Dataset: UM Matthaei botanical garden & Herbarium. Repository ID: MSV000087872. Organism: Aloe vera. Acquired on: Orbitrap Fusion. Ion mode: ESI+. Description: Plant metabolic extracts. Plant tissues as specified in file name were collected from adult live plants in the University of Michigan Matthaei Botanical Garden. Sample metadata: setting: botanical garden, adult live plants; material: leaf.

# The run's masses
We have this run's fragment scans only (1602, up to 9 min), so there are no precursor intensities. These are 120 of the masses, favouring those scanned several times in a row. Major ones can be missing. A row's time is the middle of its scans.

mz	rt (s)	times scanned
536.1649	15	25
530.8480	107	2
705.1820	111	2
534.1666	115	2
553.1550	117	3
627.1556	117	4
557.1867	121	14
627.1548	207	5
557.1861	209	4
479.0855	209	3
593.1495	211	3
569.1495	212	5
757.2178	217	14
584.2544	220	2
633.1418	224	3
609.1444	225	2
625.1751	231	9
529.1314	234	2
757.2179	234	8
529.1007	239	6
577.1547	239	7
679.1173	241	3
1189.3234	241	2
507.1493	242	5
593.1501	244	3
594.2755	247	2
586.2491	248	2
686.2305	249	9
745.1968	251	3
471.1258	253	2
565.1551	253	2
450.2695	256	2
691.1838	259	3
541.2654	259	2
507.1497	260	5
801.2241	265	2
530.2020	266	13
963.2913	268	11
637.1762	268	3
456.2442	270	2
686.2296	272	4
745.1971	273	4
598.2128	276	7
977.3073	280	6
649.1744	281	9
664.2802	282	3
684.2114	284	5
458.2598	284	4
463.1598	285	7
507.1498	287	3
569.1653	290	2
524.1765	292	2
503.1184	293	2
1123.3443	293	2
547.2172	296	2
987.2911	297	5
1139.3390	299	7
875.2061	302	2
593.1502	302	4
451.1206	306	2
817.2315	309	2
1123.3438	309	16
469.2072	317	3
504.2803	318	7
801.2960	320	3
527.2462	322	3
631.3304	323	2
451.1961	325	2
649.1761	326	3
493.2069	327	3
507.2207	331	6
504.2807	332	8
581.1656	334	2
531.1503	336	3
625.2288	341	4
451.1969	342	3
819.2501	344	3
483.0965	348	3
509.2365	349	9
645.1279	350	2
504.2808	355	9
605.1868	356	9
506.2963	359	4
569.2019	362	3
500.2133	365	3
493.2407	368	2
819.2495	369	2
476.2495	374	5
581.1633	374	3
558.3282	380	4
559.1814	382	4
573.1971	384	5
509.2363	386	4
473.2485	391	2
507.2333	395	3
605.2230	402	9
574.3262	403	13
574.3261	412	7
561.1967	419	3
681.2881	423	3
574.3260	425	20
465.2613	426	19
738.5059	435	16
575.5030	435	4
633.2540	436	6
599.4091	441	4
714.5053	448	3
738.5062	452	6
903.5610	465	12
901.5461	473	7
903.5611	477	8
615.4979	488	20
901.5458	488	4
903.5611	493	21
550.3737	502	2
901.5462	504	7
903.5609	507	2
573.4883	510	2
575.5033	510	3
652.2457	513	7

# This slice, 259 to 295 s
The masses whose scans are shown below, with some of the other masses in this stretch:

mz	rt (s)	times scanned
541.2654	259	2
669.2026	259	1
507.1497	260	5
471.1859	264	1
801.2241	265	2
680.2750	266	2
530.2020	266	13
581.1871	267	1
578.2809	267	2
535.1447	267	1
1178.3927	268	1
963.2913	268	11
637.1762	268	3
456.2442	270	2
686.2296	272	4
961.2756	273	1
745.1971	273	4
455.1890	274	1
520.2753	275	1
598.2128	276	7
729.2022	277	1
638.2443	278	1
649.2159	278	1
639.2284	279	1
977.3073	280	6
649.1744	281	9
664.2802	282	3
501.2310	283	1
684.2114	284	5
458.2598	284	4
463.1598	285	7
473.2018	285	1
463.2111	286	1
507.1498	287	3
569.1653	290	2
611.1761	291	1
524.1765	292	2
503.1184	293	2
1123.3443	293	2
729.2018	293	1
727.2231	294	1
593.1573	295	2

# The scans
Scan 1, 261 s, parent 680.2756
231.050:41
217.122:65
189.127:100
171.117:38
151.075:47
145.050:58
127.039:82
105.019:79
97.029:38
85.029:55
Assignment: C29H46NO17+; most likely C29H42O17 as [M+NH4]+. No structure assigned. (p = 0.97). Class: Organooxygen compounds.
Peak assignments:
  231.050 C9H11O7+
  217.122 C14H17O2+
  189.127 C13H17O+
  171.117 C13H15+
  151.075 C9H11O2+
  145.050 C6H9O4+
  127.039 C6H7O3+
  105.019 C3H5O4+
  97.029 C5H5O2+
  85.029 C4H5O2+

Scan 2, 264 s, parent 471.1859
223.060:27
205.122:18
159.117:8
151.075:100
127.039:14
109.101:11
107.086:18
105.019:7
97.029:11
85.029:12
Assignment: Ion formula probably C22H31O11+. (p = 0.60).
Peak assignments:
  223.060 C11H11O5+
  205.122 C13H17O2+
  159.117 C12H15+
  151.075 C9H11O2+
  127.039 C6H7O3+
  109.101 C8H13+
  107.086 C8H11+
  105.019 C3H5O4+
  97.029 C5H5O2+
  85.029 C4H5O2+

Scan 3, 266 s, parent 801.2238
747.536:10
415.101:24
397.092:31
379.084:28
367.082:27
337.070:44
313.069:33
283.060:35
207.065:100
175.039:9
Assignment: [M+H]+ of C38H40O19; a weak lead is 6'''-O-Sinapoylsaponarin, COc1cc(C=CC(=O)OCC2OC(Oc3cc4oc(-c5ccc(O)cc5)cc(=O)c4c(O)c3C3OC(CO)C(O)C(O)C3O)C(O)C(O)C2O)cc(OC)c1O or something close to it. (p = 0.52). Class: Flavonoids.
Peak assignments:
  415.101 C21H19O9+
  397.092 C21H17O8+
  367.082 C20H15O7+
  337.070 C19H13O6+
  313.069 C17H13O6+
  283.060 C16H11O5+
  207.065 C11H11O4+
  175.039 C10H7O3+
Ranked candidates for C38H40O19 [M+H]+:
  6'''-O-Sinapoylsaponarin, COc1cc(C=CC(=O)OCC2OC(Oc3cc4oc(-c5ccc(O)cc5)cc(=O)c4c(O)c3C3OC(CO)C(O)C(O)C3O)C(O)C(O)C2O)cc(OC)c1O 0.21
  2''-O-(6-sinapoylglucosyl)isovitexin, COc1cc(C=CC(=O)OCC2OC(OC3C(c4c(O)cc5oc(-c6ccc(O)cc6)cc(=O)c5c4O)OC(CO)C(O)C3O)C(O)C(O)C2O)cc(OC)c1O 0.05
  none of these 0.74

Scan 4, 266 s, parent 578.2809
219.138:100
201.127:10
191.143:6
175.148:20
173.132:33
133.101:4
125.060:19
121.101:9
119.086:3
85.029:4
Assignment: C26H44NO13+; most likely C26H40O13 as [M+NH4]+. No structure assigned. (p = 0.99).
Peak assignments:
  219.138 C14H19O2+
  201.127 C14H17O+
  191.143 C13H19O+
  175.148 C13H19+
  173.132 C13H17+
  125.060 C7H9O2+
  121.101 C9H13+
  85.029 C4H5O2+

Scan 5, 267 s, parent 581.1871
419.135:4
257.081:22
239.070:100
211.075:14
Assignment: Ion formula C27H33O14+; adduct and structure open. (p = 0.97).
Peak assignments:
  257.081 C15H13O4+
  239.070 C15H11O3+
  211.075 C14H11O2+

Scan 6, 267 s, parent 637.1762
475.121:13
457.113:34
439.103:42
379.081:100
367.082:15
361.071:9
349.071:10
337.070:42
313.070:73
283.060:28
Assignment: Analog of Vitexin 2''-O-beta-D-glucoside (O=c1cc(-c2ccc(O)cc2)oc2c(C3OC(CO)C(O)C(O)C3OC3OC(CO)C(O)C(O)C3O)c(O)cc(O)c12); mass difference +42.0106, +C2H2O. Ion C29H33O16+, neutral C29H32O16. The formula is firmer than the structure.
Peak assignments:
  457.113 C23H21O10+
  439.103 C23H19O9+
  379.081 C21H15O7+
  367.082 C20H15O7+
  349.071 C20H13O6+
  337.070 C19H13O6+
  313.070 C17H13O6+
  283.060 C16H11O5+

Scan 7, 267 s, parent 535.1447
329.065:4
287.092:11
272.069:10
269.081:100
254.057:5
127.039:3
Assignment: C25H27O13+; most likely C25H26O13 as [M+H]+. No structure assigned. (p = 0.95).
Peak assignments:
  287.092 C16H15O5+
  272.069 C15H12O5+•
  269.081 C16H13O4+
Ranked candidates for C25H26O13 [M+H]+:
  COc1ccc(C2=COc3cc(OC4OC(COC(=O)CC(=O)O)C(O)C(O)C4O)cc(O)c3C2O)cc1 0.20
  none of these 0.80

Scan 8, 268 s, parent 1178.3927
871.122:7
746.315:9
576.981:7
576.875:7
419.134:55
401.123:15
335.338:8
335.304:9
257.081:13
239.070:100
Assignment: C54H68NO28+; most likely C27H32O14 as [2M+NH4]+. No structure assigned. Another ion of the same compound would help confirm this. (p = 0.86).
Peak assignments:
  419.134 C21H23O9+
  401.123 C21H21O8+
  257.081 C15H13O4+
  239.070 C15H11O3+

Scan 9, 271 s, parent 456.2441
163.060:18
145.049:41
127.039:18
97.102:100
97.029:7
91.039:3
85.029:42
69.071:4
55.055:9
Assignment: C19H38NO11+; most likely C19H34O11 as [M+NH4]+. No structure assigned. (p = 0.99). Class: Fatty Acyls.
Peak assignments:
  163.060 C6H11O5+
  145.049 C6H9O4+
  127.039 C6H7O3+
  97.102 C7H13+
  97.029 C5H5O2+
  85.029 C4H5O2+
  69.071 C5H9+
  55.055 C4H7+

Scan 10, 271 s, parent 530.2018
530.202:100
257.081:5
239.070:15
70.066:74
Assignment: Ion formula C27H32NO10+; adduct and structure open. (p = 0.92).
Peak assignments:
  530.202 precursor
  257.081 C15H13O4+
  239.070 C15H11O3+
  70.066 C4H8N+

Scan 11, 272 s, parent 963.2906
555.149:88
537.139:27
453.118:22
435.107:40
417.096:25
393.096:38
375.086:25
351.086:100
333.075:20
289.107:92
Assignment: Ion formula probably C48H51O21+. (p = 0.82).
Peak assignments:
  555.149 C28H27O12+
  537.139 C28H25O11+
  453.118 C24H21O9+
  435.107 C24H19O8+
  417.096 C24H17O7+
  393.096 C22H17O7+
  375.086 C22H15O6+
  351.086 C20H15O6+
  333.075 C20H13O5+
  289.107 C16H17O5+

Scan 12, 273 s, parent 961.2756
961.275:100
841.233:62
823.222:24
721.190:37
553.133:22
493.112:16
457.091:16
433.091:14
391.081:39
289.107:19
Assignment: No formula scored well. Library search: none.

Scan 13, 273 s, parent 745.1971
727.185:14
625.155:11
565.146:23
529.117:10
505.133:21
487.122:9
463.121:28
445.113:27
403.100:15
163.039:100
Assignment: C35H37O18+; most likely C35H36O18 as [M+H]+. No structure assigned. This scan alone may not settle the call. (p = 0.81).
Peak assignments:
  727.185 C35H35O17+ (loss of H2O)
  625.155 C31H29O14+
  529.117 C22H25O15+
  505.133 C24H25O12+
  487.122 C24H23O11+
  445.113 C22H21O10+
  163.039 C9H7O3+

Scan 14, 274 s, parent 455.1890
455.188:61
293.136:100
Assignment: Ion formula probably C20H32NaO10+. (p = 0.73).
Peak assignments:
  455.188 precursor
  293.136 C14H22NaO5+
Ranked candidates for C20H32O10 [M+Na]+:
  COC1=C(OC)C(O)C(CC=C(C)COC2OC(CO)C(O)C(O)C2O)C(C)C1=O 0.11
  none of these 0.89

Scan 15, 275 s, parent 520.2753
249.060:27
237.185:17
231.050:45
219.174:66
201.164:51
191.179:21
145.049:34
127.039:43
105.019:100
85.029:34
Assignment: C24H42NO11+; most likely C24H38O11 as [M+NH4]+. No structure assigned. (p = 0.95).
Peak assignments:
  249.060 C9H13O8+
  237.185 C15H25O2+
  231.050 C9H11O7+
  219.174 C15H23O+
  201.164 C15H21+
  191.179 C14H23+
  145.049 C6H9O4+
  127.039 C6H7O3+
  105.019 C3H5O4+
  85.029 C4H5O2+

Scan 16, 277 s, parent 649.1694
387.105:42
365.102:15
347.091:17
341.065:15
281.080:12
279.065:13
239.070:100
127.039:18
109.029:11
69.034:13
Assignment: Fragments with one fitting formula: 109.029 C6H5O2+, 69.034 C4H5O+. Tentative formulas, best first: C30H34O14P+ 0.12. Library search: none.

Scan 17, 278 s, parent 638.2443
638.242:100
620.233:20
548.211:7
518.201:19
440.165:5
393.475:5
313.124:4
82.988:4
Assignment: Ion formula probably C28H41NNaO14+. Another ion of the same compound would help confirm this. (p = 0.50).
Peak assignments:
  638.242 precursor
  620.233 C28H39NNaO13+ (loss of H2O)
  440.165 C19H29NaO10+•
  313.124 C22H17O2+

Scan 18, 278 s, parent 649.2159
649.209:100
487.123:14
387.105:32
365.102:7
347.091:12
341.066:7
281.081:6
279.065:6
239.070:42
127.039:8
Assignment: Fragments with one fitting formula: 127.039 C6H7O3+. No formula scored well. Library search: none.

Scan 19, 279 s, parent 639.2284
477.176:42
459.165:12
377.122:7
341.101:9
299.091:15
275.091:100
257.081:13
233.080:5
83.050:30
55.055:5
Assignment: Ion formula probably C30H39O15+. (p = 0.88).
Peak assignments:
  477.176 C24H29O10+
  459.165 C24H27O9+
  377.122 C19H21O8+
  341.101 C19H17O6+
  299.091 C17H15O5+
  275.091 C15H15O5+
  257.081 C15H13O4+
  233.080 C13H13O4+
  83.050 C5H7O+
  55.055 C4H7+

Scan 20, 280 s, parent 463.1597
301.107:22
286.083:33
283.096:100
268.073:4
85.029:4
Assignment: Ion formula C23H27O10+; adduct and structure open. (p = 0.98).
Peak assignments:
  301.107 C17H17O5+
  286.083 C16H14O5+•
  283.096 C17H15O4+

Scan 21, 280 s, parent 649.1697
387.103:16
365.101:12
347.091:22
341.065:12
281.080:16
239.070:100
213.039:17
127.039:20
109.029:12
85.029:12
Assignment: Tentative formulas, best first: C37H29O11+ 0.51. The first would be C37H28O11 as [M+H]+. Under C37H29O11+: assigned product ions: 387.103 C27H15O3+, 365.101 C21H17O6+, 347.091 C21H15O5+, 341.065 C18H13O7+, 281.080 C17H13O4+, 239.070 C15H11O3+, 213.039 C9H9O6+, 127.039 C6H7O3+, 109.029 C6H5O2+, 85.029 C4H5O2+. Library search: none.

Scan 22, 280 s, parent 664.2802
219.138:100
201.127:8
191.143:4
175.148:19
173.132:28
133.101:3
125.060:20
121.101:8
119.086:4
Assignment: Tentative formulas, best first: C29H46NO16+ 0.90. The first would be C29H42O16 as [M+NH4]+. Under C29H46NO16+: assigned product ions: 219.138 C14H19O2+, 201.127 C14H17O+, 175.148 C13H19+, 173.132 C13H17+, 125.060 C7H9O2+, 121.101 C9H13+. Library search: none.

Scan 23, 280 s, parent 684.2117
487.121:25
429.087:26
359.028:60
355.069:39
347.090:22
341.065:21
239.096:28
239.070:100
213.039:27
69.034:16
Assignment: Fragments with one fitting formula: 69.034 C4H5O+. No formula scored well. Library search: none.

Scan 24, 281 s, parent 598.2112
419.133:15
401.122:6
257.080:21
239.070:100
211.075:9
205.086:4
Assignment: C27H36NO14+; most likely C27H32O14 as [M+NH4]+. No structure assigned. (p = 0.99).
Peak assignments:
  419.133 C21H23O9+
  401.122 C21H21O8+
  257.080 C15H13O4+
  239.070 C15H11O3+
  211.075 C14H11O2+
  205.086 C12H13O3+

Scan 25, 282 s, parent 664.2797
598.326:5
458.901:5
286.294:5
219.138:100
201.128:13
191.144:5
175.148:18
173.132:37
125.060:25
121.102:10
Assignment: Tentative formulas, best first: C29H46NO16+ 0.76. The first would be C29H42O16 as [M+NH4]+. Under C29H46NO16+: assigned product ions: 219.138 C14H19O2+, 201.128 C14H17O+, 191.144 C13H19O+, 175.148 C13H19+, 173.132 C13H17+, 125.060 C7H9O2+, 121.102 C9H13+. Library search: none.

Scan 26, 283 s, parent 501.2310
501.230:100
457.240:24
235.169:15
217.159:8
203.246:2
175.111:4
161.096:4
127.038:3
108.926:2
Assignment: Ion formula probably C22H38NaO11+. This scan alone may not settle the call. (p = 0.70).
Peak assignments:
  501.230 precursor
  457.240 C21H38NaO9+ (loss of CO2)
  235.169 C15H23O2+
  217.159 C15H21O+
  161.096 C11H13O+

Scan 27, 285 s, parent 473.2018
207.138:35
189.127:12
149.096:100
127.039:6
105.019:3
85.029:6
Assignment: Ion formula C22H33O11+; adduct and structure open. (p = 0.99).
Peak assignments:
  207.138 C13H19O2+
  189.127 C13H17O+
  149.096 C10H13O+
  127.039 C6H7O3+
  85.029 C4H5O2+

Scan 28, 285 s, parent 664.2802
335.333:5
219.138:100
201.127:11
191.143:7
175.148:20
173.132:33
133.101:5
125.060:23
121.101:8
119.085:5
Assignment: Tentative formulas, best first: C29H46NO16+ 0.90. The first would be C29H42O16 as [M+NH4]+. Under C29H46NO16+: peaks explained: 219.138 C14H19O2+, 201.127 C14H17O+, 191.143 C13H19O+, 175.148 C13H19+, 173.132 C13H17+, 133.101 C10H13+, 125.060 C7H9O2+, 121.101 C9H13+, 119.085 C9H11+. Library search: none.

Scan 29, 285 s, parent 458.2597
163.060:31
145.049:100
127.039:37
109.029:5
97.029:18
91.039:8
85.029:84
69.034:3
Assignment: C19H40NO11+; most likely C19H36O11 as [M+NH4]+. No structure assigned. (p = 0.98).
Peak assignments:
  163.060 C6H11O5+
  145.049 C6H9O4+
  127.039 C6H7O3+
  109.029 C6H5O2+
  97.029 C5H5O2+
  91.039 C3H7O3+
  85.029 C4H5O2+

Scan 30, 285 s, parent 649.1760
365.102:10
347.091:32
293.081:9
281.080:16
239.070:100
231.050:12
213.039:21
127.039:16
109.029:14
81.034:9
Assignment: C30H33O16+; most likely C30H32O16 as [M+H]+. No structure assigned. (p = 0.94).
Peak assignments:
  365.102 C21H17O6+
  347.091 C21H15O5+
  293.081 C18H13O4+
  281.080 C17H13O4+
  239.070 C15H11O3+
  231.050 C9H11O7+
  213.039 C9H9O6+
  127.039 C6H7O3+
  109.029 C6H5O2+
  81.034 C5H5O+

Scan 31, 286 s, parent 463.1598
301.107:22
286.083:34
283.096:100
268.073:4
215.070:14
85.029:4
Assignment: Ion formula C23H27O10+; adduct and structure open. (p = 0.98).
Peak assignments:
  301.107 C17H17O5+
  286.083 C16H14O5+•
  283.096 C17H15O4+
  215.070 C13H11O3+
  85.029 C4H5O2+

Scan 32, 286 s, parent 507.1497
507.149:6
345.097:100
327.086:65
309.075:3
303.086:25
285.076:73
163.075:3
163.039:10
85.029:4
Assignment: Ion formula C24H27O12+; adduct and structure open. (p = 0.99).
Peak assignments:
  507.149 precursor
  345.097 C18H17O7+
  327.086 C18H15O6+
  303.086 C16H15O6+
  285.076 C16H13O5+
  163.039 C9H7O3+
  85.029 C4H5O2+

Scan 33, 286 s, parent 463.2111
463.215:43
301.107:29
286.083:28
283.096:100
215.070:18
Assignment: Tentative formulas, best first: C28H31O6+ 0.88. Under C28H31O6+: assigned product ions: 301.107 C17H17O5+, 283.096 C17H15O4+, 215.070 C13H11O3+. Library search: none.

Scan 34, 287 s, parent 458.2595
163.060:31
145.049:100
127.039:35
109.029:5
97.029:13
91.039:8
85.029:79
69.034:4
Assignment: C19H40NO11+; most likely C19H36O11 as [M+NH4]+. No structure assigned. (p = 0.98).
Peak assignments:
  163.060 C6H11O5+
  145.049 C6H9O4+
  127.039 C6H7O3+
  109.029 C6H5O2+
  97.029 C5H5O2+
  91.039 C3H7O3+
  85.029 C4H5O2+

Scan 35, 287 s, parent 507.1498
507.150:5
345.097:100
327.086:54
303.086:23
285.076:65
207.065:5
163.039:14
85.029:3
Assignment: Ion formula C24H27O12+; adduct and structure open. (p = 0.99).
Peak assignments:
  507.150 precursor
  345.097 C18H17O7+
  327.086 C18H15O6+
  303.086 C16H15O6+
  285.076 C16H13O5+
  207.065 C11H11O4+
  163.039 C9H7O3+

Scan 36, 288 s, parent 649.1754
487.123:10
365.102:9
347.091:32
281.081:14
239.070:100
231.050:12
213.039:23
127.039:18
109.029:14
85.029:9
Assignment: C30H33O16+; most likely C30H32O16 as [M+H]+. No structure assigned. (p = 0.94).
Peak assignments:
  487.123 C24H23O11+
  365.102 C21H17O6+
  347.091 C21H15O5+
  281.081 C17H13O4+
  239.070 C15H11O3+
  231.050 C9H11O7+
  213.039 C9H9O6+
  127.039 C6H7O3+
  109.029 C6H5O2+
  85.029 C4H5O2+

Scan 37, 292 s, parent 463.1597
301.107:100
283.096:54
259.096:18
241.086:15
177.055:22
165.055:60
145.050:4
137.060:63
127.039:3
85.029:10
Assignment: Ion formula C23H27O10+; adduct and structure open. (p = 1.00).
Peak assignments:
  301.107 C17H17O5+
  283.096 C17H15O4+
  259.096 C15H15O4+
  241.086 C15H13O3+
  177.055 C10H9O3+
  165.055 C9H9O3+
  137.060 C8H9O2+
  85.029 C4H5O2+

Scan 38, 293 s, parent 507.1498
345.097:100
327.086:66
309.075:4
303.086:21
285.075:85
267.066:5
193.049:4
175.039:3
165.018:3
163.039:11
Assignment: C24H27O12+; most likely C24H26O12 as [M+H]+. No structure assigned. (p = 0.74).
Peak assignments:
  345.097 C18H17O7+
  327.086 C18H15O6+
  309.075 C18H13O5+
  303.086 C16H15O6+
  285.075 C16H13O5+
  267.066 C16H11O4+
  163.039 C9H7O3+
Ranked candidates for C24H26O12 [M+H]+:
  dihydroisocoumarin glucoside, CC(=O)c1c(CC2Cc3cc(O)cc(O)c3C(=O)O2)cc(O)cc1OC1OC(CO)C(O)C(O)C1O 0.08
  CC(=O)c1c(O)cc(O)cc1CC1Cc2cc(OC3OC(CO)C(O)C(O)C3O)cc(O)c2C(=O)O1 0.08
  none of these 0.84

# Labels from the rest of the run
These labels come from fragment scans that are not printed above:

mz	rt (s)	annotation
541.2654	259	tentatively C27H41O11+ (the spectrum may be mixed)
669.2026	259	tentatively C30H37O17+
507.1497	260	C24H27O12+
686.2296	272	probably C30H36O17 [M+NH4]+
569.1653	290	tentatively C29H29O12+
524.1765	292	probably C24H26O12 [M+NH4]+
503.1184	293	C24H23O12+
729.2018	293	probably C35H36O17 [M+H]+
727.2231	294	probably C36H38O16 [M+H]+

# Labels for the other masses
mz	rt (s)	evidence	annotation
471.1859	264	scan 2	tentatively C22H31O11+
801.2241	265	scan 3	tentatively 6'''-O-Sinapoylsaponarin or an isomer, C38H40O19 [M+H]+
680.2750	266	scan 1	probably C29H42O17 [M+NH4]+
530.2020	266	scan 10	C27H32NO10+
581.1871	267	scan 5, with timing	probably [M+H]+ of the molecule that gives 1178.3927 (C27H32O14)
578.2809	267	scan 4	probably C26H40O13 [M+NH4]+
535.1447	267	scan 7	probably C25H26O13 [M+H]+
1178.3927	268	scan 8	probably C27H32O14 [2M+NH4]+
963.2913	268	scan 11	tentatively C48H51O21+
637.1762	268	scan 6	C29H33O16+
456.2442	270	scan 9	probably C19H34O11 [M+NH4]+
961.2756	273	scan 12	unlabelled
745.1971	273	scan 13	probably C35H36O18 [M+H]+
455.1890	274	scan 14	tentatively C20H32NaO10+
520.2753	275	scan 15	probably C24H38O11 [M+NH4]+
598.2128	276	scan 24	probably C27H32O14 [M+NH4]+
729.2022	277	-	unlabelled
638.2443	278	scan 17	tentatively C28H41NNaO14+
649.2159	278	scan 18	unlabelled
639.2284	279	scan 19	tentatively C30H39O15+
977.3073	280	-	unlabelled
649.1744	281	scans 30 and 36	probably C30H32O16 [M+H]+
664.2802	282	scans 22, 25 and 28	unlabelled
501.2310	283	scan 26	tentatively C22H38NaO11+
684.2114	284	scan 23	unlabelled
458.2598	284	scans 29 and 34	probably C19H36O11 [M+NH4]+
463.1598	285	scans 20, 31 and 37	C23H27O10+
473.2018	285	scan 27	C22H33O11+
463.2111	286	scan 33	unlabelled
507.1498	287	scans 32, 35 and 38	probably C24H26O12 [M+H]+
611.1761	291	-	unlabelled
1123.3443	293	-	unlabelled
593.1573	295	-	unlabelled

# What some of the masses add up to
- At 268 s, 2 masses probably come from one molecule, C27H32O14: 1178.3927 [2M+NH4]+ and 581.1871 [M+H]+.